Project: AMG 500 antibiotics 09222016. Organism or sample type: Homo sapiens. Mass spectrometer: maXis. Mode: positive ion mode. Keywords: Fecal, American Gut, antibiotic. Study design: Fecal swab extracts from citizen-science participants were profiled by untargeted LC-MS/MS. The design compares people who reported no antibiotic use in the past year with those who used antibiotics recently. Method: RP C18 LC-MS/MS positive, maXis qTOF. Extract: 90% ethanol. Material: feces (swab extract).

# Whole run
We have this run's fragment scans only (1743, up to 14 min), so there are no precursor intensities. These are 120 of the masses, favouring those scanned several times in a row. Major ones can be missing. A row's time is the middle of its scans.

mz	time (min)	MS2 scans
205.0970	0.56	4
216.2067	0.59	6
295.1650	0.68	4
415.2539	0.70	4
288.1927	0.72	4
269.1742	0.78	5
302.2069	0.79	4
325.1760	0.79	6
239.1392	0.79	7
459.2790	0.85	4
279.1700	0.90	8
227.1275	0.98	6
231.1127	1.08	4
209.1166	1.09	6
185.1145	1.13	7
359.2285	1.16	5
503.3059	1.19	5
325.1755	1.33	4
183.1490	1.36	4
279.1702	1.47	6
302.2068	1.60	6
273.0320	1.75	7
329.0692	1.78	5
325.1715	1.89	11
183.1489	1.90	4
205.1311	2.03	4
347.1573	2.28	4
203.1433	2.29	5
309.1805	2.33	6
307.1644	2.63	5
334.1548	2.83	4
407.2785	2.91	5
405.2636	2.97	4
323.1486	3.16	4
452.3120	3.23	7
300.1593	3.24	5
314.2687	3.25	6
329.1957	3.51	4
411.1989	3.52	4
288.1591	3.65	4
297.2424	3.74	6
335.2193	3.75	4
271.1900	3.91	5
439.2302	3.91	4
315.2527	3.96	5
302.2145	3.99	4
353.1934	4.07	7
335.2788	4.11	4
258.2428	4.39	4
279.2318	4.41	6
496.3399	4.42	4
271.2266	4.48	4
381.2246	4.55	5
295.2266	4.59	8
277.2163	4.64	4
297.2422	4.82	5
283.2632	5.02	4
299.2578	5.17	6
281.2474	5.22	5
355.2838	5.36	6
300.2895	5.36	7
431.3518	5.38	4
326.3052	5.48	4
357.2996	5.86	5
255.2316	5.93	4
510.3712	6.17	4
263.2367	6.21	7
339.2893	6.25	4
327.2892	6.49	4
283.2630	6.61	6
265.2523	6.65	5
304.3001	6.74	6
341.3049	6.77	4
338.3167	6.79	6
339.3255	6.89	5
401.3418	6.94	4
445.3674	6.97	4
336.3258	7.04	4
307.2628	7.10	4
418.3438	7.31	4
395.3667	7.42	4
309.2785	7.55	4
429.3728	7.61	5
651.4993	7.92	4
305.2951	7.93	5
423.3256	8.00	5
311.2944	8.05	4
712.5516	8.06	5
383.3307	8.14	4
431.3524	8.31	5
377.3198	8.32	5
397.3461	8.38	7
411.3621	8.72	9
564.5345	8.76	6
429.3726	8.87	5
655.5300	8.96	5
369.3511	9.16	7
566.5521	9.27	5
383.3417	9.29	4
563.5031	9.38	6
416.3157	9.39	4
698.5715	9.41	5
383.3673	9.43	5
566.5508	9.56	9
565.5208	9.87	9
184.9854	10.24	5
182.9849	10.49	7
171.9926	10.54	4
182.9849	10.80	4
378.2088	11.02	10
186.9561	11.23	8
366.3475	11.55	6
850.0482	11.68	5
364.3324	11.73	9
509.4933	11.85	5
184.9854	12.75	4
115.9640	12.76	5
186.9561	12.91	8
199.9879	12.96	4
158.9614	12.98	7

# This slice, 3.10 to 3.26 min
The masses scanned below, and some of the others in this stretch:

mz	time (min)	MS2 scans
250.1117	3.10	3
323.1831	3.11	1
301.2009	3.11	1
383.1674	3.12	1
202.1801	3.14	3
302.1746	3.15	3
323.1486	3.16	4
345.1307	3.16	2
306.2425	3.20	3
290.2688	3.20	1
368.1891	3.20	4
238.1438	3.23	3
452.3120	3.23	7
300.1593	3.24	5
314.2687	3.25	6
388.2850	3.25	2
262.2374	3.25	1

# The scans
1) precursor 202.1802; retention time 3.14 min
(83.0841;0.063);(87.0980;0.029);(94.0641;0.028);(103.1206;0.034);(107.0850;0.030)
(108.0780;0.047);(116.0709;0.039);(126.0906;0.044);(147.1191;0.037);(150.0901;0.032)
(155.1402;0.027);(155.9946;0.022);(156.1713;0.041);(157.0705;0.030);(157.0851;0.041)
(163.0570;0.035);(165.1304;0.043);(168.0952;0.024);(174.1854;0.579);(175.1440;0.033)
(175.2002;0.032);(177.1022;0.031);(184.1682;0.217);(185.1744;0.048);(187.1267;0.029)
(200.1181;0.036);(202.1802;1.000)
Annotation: Ion formula C11H24NO2+; adduct and structure open. (p = 0.99).
Fragment ions: m/z 202.1802 precursor; m/z 174.1854 C10H24NO+ (loss of CO); m/z 116.0709 C5H10NO2+ (loss of C6H14); m/z 107.0850 C8H11+
Structure candidates for C11H23NO2 [M+H]+, most likely first: 11-aminoundecanoicacid, NCCCCCCCCCCC(=O)O 10%; something else 90%

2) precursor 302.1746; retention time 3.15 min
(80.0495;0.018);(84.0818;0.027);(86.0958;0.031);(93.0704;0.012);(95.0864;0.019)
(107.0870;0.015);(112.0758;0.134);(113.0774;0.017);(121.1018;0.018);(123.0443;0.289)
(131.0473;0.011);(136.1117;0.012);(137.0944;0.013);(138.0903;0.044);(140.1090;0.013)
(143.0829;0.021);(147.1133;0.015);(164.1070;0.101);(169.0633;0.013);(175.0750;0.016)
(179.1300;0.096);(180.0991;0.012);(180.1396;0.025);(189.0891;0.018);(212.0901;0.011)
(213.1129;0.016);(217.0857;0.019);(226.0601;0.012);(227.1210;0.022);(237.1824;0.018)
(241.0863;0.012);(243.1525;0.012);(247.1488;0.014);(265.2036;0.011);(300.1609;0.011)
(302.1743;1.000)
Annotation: Likely formula C18H23NO3 ([M+H]+, ion C18H24NO3+). (p = 0.89).
Fragment ions: m/z 302.1743 precursor; m/z 217.0857 C13H13O3+ (loss of C5H11N); m/z 179.1300 C11H17NO+•; m/z 175.0750 C11H11O2+; m/z 164.1070 C10H14NO+; m/z 136.1117 C9H14N+; m/z 123.0443 C7H7O2+; m/z 121.1018 C9H13+; m/z 112.0758 C6H10NO+; m/z 95.0864 C7H11+; m/z 93.0704 C7H9+; m/z 86.0958 C5H12N+; m/z 80.0495 C5H6N+
Structure candidates for C18H23NO3 [M+H]+, most likely first: O=C(C=CC=CCCc1ccc(O)c(O)c1)N1CCCCC1 (in silico) 19%; something else 81%

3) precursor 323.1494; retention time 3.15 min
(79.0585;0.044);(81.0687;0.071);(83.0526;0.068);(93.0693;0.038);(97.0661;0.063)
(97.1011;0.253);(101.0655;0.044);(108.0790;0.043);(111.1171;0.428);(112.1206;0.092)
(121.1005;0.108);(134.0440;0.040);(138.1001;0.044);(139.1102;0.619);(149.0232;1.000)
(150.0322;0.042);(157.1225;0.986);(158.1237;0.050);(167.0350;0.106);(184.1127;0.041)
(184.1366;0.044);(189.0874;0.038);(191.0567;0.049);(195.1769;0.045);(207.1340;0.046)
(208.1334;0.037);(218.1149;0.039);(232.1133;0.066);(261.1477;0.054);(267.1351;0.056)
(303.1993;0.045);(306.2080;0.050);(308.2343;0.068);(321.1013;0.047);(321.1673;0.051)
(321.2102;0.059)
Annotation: Likely formula C17H22O6 ([M+H]+, ion C17H23O6+). A better scan would help confirm this. (p = 0.76).
Fragment ions: m/z 261.1477 C16H21O3+ (loss of CH2O3); m/z 157.1225 C9H17O2+; m/z 149.0232 C8H5O3+; m/z 121.1005 C9H13+; m/z 111.1171 C8H15+; m/z 97.1011 C7H13+
Structure candidates for C17H22O6 [M+H]+, most likely first: Mono-carboxy isooctyl phthalate, CC(CCCCCCC(=O)O)OC(=O)c1ccccc1C(=O)O 7%; mono(6-carboxy-2-methylheptyl) phthalate, CC(CCCC(C)C(=O)O)COC(=O)c1ccccc1C(=O)O 5%; 2-(7-carboxy-4-methylheptoxy)carbonylbenzoic acid, CC(CCCOC(=O)c1ccccc1C(=O)O)CCCC(=O)O 4%; 2-(6-carboxy-4,5-dimethylhexan-2-yl)oxycarbonylbenzoic acid, CC(CC(C)C(C)CC(=O)O)OC(=O)c1ccccc1C(=O)O 4%; something else 80%

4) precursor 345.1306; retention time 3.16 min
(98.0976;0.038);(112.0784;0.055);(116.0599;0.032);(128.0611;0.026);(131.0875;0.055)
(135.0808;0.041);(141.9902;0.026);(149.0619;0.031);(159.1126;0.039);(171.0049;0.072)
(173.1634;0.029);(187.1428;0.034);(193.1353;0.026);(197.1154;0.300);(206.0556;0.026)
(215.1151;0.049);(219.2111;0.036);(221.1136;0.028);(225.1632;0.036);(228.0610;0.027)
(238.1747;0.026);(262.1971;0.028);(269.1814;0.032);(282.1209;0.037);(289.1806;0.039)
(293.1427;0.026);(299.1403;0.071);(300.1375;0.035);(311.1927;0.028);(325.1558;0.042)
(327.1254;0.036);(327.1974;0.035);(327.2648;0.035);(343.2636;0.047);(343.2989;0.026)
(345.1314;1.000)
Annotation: Elutes with scan 3, and together they fit one molecule, C17H22O6, as [M+H]+ there and [M+Na]+ here. So this ion is probably C17H22NaO6+.

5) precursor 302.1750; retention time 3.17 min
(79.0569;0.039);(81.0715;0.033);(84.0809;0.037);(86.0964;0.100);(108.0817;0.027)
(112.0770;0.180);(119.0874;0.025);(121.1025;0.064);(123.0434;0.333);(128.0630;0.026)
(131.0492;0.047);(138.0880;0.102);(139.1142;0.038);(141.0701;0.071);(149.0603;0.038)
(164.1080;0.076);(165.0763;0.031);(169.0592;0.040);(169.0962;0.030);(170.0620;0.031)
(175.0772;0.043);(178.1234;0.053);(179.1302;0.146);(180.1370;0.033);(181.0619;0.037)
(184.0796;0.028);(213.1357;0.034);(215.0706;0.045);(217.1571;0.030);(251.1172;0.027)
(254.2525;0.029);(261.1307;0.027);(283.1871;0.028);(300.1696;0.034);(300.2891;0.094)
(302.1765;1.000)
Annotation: Likely formula C18H23NO3 ([M+H]+, ion C18H24NO3+). (p = 0.72).
Fragment ions: m/z 302.1765 precursor; m/z 215.0706 C13H11O3+ (loss of C5H13N); m/z 179.1302 C11H17NO+•; m/z 178.1234 C11H16NO+; m/z 149.0603 C9H9O2+; m/z 141.0701 C11H9+; m/z 131.0492 C9H7O+; m/z 123.0434 C7H7O2+; m/z 108.0817 C7H10N+; m/z 86.0964 C5H12N+; m/z 84.0809 C5H10N+

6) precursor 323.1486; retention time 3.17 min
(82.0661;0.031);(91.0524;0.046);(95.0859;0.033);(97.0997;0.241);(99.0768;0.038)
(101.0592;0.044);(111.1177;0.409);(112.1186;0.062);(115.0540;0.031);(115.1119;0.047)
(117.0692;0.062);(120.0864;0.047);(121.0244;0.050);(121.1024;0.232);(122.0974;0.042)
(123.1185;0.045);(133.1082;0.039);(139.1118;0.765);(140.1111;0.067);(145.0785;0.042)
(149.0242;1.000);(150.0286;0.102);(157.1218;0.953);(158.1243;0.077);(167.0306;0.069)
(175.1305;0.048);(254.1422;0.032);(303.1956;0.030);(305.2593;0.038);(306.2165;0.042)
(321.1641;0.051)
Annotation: Likely formula C17H22O6 ([M+H]+, ion C17H23O6+). A better scan would help confirm this. (p = 0.76).
Fragment ions: m/z 157.1218 C9H17O2+; m/z 149.0242 C8H5O3+; m/z 139.1118 C9H15O+; m/z 117.0692 C9H9+; m/z 115.1119 C7H15O+; m/z 111.1177 C8H15+; m/z 101.0592 C5H9O2+
Structure candidates for C17H22O6 [M+H]+, most likely first: Mono-carboxy isooctyl phthalate, CC(CCCCCCC(=O)O)OC(=O)c1ccccc1C(=O)O 7%; mono(6-carboxy-2-methylheptyl) phthalate, CC(CCCC(C)C(=O)O)COC(=O)c1ccccc1C(=O)O 5%; 2-(7-carboxy-4-methylheptoxy)carbonylbenzoic acid, CC(CCCOC(=O)c1ccccc1C(=O)O)CCCC(=O)O 4%; 2-(6-carboxy-4,5-dimethylhexan-2-yl)oxycarbonylbenzoic acid, CC(CC(C)C(C)CC(=O)O)OC(=O)c1ccccc1C(=O)O 4%; something else 80%

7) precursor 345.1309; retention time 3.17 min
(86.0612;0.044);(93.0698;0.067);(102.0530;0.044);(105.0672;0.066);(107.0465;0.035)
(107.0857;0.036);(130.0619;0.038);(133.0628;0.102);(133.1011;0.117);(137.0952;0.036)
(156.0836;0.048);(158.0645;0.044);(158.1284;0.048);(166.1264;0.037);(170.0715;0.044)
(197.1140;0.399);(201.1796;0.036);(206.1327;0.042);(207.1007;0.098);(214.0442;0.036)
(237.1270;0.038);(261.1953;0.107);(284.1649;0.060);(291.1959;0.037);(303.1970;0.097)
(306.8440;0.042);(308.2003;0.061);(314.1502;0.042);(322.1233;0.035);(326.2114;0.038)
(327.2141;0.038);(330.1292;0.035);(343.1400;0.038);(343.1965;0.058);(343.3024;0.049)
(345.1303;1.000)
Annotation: Comes out with scan 3, and the two masses fit one molecule, C17H22O6, as [M+H]+ there and [M+Na]+ here. So this ion is probably C17H22NaO6+.
Fragment ions: m/z 345.1303 precursor; m/z 207.1007 C12H15O3+; m/z 197.1140 C9H18NaO3+; m/z 137.0952 C9H13O+; m/z 133.1011 C10H13+; m/z 133.0628 C7H10NaO+; m/z 107.0857 C8H11+; m/z 107.0465 C5H8NaO+; m/z 93.0698 C7H9+

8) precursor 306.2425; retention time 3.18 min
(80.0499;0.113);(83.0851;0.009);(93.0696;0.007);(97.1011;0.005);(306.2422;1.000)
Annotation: Ion formula C19H32NO2+; adduct and structure open. (p = 1.00).
Fragment ions: m/z 306.2422 precursor; m/z 97.1011 C7H13+; m/z 93.0696 C7H9+; m/z 83.0851 C6H11+; m/z 80.0499 C5H6N+

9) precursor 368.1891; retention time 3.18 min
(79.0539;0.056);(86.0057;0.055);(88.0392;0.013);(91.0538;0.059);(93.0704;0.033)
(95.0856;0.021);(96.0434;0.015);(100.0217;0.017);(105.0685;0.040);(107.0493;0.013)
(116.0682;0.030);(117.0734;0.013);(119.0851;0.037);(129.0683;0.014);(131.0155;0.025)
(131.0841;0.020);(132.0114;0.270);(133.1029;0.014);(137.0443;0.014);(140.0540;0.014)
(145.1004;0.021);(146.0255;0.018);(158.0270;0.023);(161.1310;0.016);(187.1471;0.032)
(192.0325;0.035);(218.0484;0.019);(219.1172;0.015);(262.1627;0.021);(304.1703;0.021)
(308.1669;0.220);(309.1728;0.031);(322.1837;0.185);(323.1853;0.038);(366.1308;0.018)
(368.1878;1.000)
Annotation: Likely formula C19H29NO4S ([M+H]+, ion C19H30NO4S+). (p = 0.88).
Fragment ions: m/z 368.1878 precursor; m/z 322.1837 C18H28NO2S+ (loss of CH2O2); m/z 308.1669 C17H26NO2S+ (loss of C2H4O2); m/z 262.1627 C16H24NS+; m/z 219.1172 C17H15+; m/z 218.0484 C8H12NO4S+; m/z 192.0325 C6H10NO4S+; m/z 187.1471 C14H19+; m/z 158.0270 C6H8NO2S+; m/z 145.1004 C11H13+; m/z 132.0114 C4H6NO2S+; m/z 131.0155 C5H7O2S+; m/z 119.0851 C9H11+; m/z 107.0493 C7H7O+; m/z 100.0217 C4H6NS+; m/z 96.0434 C5H6NO+; m/z 95.0856 C7H11+; m/z 93.0704 C7H9+; m/z 91.0538 C7H7+; m/z 88.0392 C3H6NO2+; m/z 86.0057 C3H4NS+; m/z 79.0539 C6H7+

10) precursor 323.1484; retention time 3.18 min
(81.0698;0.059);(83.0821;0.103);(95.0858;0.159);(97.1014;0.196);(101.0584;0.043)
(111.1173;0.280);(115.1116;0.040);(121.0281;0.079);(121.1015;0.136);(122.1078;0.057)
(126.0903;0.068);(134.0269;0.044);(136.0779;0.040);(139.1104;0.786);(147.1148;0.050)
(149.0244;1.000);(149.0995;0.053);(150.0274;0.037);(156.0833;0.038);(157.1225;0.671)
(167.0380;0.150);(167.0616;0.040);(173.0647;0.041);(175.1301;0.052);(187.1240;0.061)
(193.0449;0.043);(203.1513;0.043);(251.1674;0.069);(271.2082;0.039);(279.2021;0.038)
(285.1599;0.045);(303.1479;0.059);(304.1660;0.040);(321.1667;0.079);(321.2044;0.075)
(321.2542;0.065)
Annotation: Likely formula C17H22O6 ([M+H]+, ion C17H23O6+).

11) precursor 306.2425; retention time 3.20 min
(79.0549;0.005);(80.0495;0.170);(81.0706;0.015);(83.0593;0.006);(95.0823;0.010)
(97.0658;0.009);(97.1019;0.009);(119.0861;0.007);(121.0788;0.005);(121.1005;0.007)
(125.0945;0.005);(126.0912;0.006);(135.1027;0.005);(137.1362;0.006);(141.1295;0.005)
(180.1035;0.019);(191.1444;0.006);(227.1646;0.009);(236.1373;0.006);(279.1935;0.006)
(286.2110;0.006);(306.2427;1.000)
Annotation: Ion formula C19H32NO2+; adduct and structure open. (p = 0.98).
Fragment ions: m/z 306.2427 precursor; m/z 121.1005 C9H13+; m/z 97.1019 C7H13+; m/z 81.0706 C6H9+; m/z 80.0495 C5H6N+

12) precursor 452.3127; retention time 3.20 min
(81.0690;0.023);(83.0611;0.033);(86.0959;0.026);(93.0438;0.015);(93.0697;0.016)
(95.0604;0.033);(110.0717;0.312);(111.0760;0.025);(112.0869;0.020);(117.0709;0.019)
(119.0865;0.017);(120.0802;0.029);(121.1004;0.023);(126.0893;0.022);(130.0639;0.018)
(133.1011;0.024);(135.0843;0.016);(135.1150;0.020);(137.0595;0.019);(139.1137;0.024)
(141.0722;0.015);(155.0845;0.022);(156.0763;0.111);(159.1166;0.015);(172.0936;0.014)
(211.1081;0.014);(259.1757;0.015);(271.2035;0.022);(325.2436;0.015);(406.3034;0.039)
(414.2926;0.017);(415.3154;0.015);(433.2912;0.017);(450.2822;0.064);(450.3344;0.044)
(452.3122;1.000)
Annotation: Likely formula C24H41N3O5 ([M+H]+, ion C24H42N3O5+). A better scan would help confirm this. (p = 0.74).
Fragment ions: m/z 452.3122 precursor; m/z 211.1081 C10H15N2O3+; m/z 159.1166 C12H15+; m/z 156.0763 C6H10N3O2+; m/z 155.0845 C12H11+; m/z 137.0595 C8H9O2+; m/z 133.1011 C10H13+; m/z 121.1004 C9H13+; m/z 120.0802 C8H10N+; m/z 112.0869 C5H10N3+; m/z 110.0717 C5H8N3+; m/z 95.0604 C5H7N2+; m/z 93.0697 C7H9+; m/z 93.0438 C5H5N2+; m/z 86.0959 C5H12N+; m/z 83.0611 C4H7N2+; m/z 81.0690 C6H9+

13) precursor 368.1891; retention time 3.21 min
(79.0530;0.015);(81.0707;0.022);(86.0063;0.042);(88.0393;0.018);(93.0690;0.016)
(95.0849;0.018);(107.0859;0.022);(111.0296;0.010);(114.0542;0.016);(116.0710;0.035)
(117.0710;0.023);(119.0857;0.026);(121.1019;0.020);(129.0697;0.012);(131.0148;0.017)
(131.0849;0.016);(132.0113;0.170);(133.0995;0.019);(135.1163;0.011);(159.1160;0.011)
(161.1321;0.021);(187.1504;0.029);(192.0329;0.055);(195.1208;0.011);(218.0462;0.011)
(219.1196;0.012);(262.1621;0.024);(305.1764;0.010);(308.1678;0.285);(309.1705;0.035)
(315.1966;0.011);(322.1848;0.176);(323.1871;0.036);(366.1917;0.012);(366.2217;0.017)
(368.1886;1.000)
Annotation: Likely formula C19H29NO4S ([M+H]+, ion C19H30NO4S+). (p = 0.88).
Fragment ions: m/z 368.1886 precursor; m/z 308.1678 C17H26NO2S+ (loss of C2H4O2); m/z 262.1621 C16H24NS+; m/z 219.1196 C14H19S+; m/z 192.0329 C6H10NO4S+; m/z 161.1321 C12H17+; m/z 159.1160 C12H15+; m/z 132.0113 C4H6NO2S+; m/z 131.0849 C10H11+; m/z 129.0697 C10H9+; m/z 121.1019 C9H13+; m/z 119.0857 C9H11+; m/z 116.0710 C5H10NO2+; m/z 114.0542 C5H8NO2+; m/z 107.0859 C8H11+; m/z 95.0849 C7H11+; m/z 93.0690 C7H9+; m/z 88.0393 C3H6NO2+; m/z 86.0063 C3H4NS+; m/z 81.0707 C6H9+

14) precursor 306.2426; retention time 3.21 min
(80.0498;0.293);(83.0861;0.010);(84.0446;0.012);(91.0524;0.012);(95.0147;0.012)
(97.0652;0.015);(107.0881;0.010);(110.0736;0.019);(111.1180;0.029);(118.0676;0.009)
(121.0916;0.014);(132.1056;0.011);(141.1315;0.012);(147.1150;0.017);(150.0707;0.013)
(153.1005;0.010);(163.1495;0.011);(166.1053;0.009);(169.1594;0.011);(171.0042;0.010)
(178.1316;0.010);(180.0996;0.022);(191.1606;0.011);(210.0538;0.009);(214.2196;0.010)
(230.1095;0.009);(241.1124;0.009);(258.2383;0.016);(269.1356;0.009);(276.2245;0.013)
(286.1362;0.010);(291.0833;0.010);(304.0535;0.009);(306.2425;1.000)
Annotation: Ion formula C19H32NO2+; adduct and structure open. (p = 0.94).
Fragment ions: m/z 306.2425 precursor; m/z 97.0652 C6H9O+; m/z 84.0446 C4H6NO+; m/z 80.0498 C5H6N+

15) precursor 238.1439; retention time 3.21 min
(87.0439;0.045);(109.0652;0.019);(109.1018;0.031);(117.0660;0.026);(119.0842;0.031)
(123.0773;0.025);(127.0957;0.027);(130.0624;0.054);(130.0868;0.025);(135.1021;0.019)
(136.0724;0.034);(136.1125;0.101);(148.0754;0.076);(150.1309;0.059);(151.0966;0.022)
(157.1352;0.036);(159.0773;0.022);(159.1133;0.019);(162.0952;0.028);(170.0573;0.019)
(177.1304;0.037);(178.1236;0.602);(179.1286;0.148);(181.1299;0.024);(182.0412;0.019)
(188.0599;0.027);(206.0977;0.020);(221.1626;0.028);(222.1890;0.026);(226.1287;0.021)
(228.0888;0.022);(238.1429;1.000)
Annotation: Ion formula C13H20NO3+; adduct and structure open. A better scan would help confirm this.

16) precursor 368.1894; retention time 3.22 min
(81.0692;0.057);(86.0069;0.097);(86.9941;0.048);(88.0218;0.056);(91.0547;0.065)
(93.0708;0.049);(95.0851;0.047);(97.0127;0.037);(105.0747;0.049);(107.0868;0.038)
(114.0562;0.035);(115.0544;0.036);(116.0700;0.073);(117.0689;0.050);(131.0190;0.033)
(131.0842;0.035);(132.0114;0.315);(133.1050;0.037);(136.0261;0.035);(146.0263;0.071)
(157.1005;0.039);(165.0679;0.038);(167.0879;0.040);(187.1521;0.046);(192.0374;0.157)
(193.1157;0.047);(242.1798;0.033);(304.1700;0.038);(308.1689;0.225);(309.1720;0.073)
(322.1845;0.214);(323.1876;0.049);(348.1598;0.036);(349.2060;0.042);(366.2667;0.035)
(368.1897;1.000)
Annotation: Ion formula probably C19H30NO4S+. A better scan would help confirm this.

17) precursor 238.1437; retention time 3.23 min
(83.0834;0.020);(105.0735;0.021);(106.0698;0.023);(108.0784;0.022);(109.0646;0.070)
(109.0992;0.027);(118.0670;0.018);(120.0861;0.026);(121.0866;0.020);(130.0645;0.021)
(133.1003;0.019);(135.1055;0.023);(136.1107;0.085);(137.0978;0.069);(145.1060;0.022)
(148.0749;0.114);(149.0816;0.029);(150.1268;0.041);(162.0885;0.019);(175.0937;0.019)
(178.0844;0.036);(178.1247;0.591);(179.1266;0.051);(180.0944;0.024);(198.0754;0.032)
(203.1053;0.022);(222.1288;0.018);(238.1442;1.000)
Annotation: Ion formula C13H20NO3+; adduct and structure open. A better scan would help confirm this.

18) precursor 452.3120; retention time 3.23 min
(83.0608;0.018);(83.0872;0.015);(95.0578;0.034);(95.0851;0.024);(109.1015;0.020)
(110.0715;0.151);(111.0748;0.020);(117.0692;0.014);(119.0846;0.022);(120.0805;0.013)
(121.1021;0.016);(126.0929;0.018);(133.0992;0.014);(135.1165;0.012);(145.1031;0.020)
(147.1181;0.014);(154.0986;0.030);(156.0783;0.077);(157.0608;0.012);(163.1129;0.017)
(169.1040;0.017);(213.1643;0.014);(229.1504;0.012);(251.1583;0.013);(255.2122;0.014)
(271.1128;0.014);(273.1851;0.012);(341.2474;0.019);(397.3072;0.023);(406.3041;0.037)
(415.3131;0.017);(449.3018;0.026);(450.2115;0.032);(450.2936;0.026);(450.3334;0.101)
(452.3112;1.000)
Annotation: Likely formula C24H41N3O5 ([M+H]+, ion C24H42N3O5+).

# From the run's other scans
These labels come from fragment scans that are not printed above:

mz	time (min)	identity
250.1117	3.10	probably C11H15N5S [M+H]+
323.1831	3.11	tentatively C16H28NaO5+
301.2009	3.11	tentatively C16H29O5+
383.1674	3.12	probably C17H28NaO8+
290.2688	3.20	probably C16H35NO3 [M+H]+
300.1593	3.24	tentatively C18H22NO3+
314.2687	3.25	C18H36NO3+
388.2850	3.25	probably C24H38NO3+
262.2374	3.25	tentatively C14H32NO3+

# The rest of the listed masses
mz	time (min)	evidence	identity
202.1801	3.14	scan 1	C11H24NO2+
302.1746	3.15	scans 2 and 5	probably C18H23NO3 [M+H]+
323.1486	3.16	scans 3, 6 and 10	probably C17H22O6 [M+H]+
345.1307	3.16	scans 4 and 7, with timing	probably [M+Na]+ of the molecule that gives 323.1486 (C17H22O6)
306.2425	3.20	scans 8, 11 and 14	C19H32NO2+
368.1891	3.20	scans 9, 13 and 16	probably C19H29NO4S [M+H]+
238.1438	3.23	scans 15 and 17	probably C13H20NO3+
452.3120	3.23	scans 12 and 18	probably C24H41N3O5 [M+H]+

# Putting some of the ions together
- At 3.16 min, 2 masses probably come from one molecule, C17H22O6: 323.1486 [M+H]+ and 345.1307 [M+Na]+.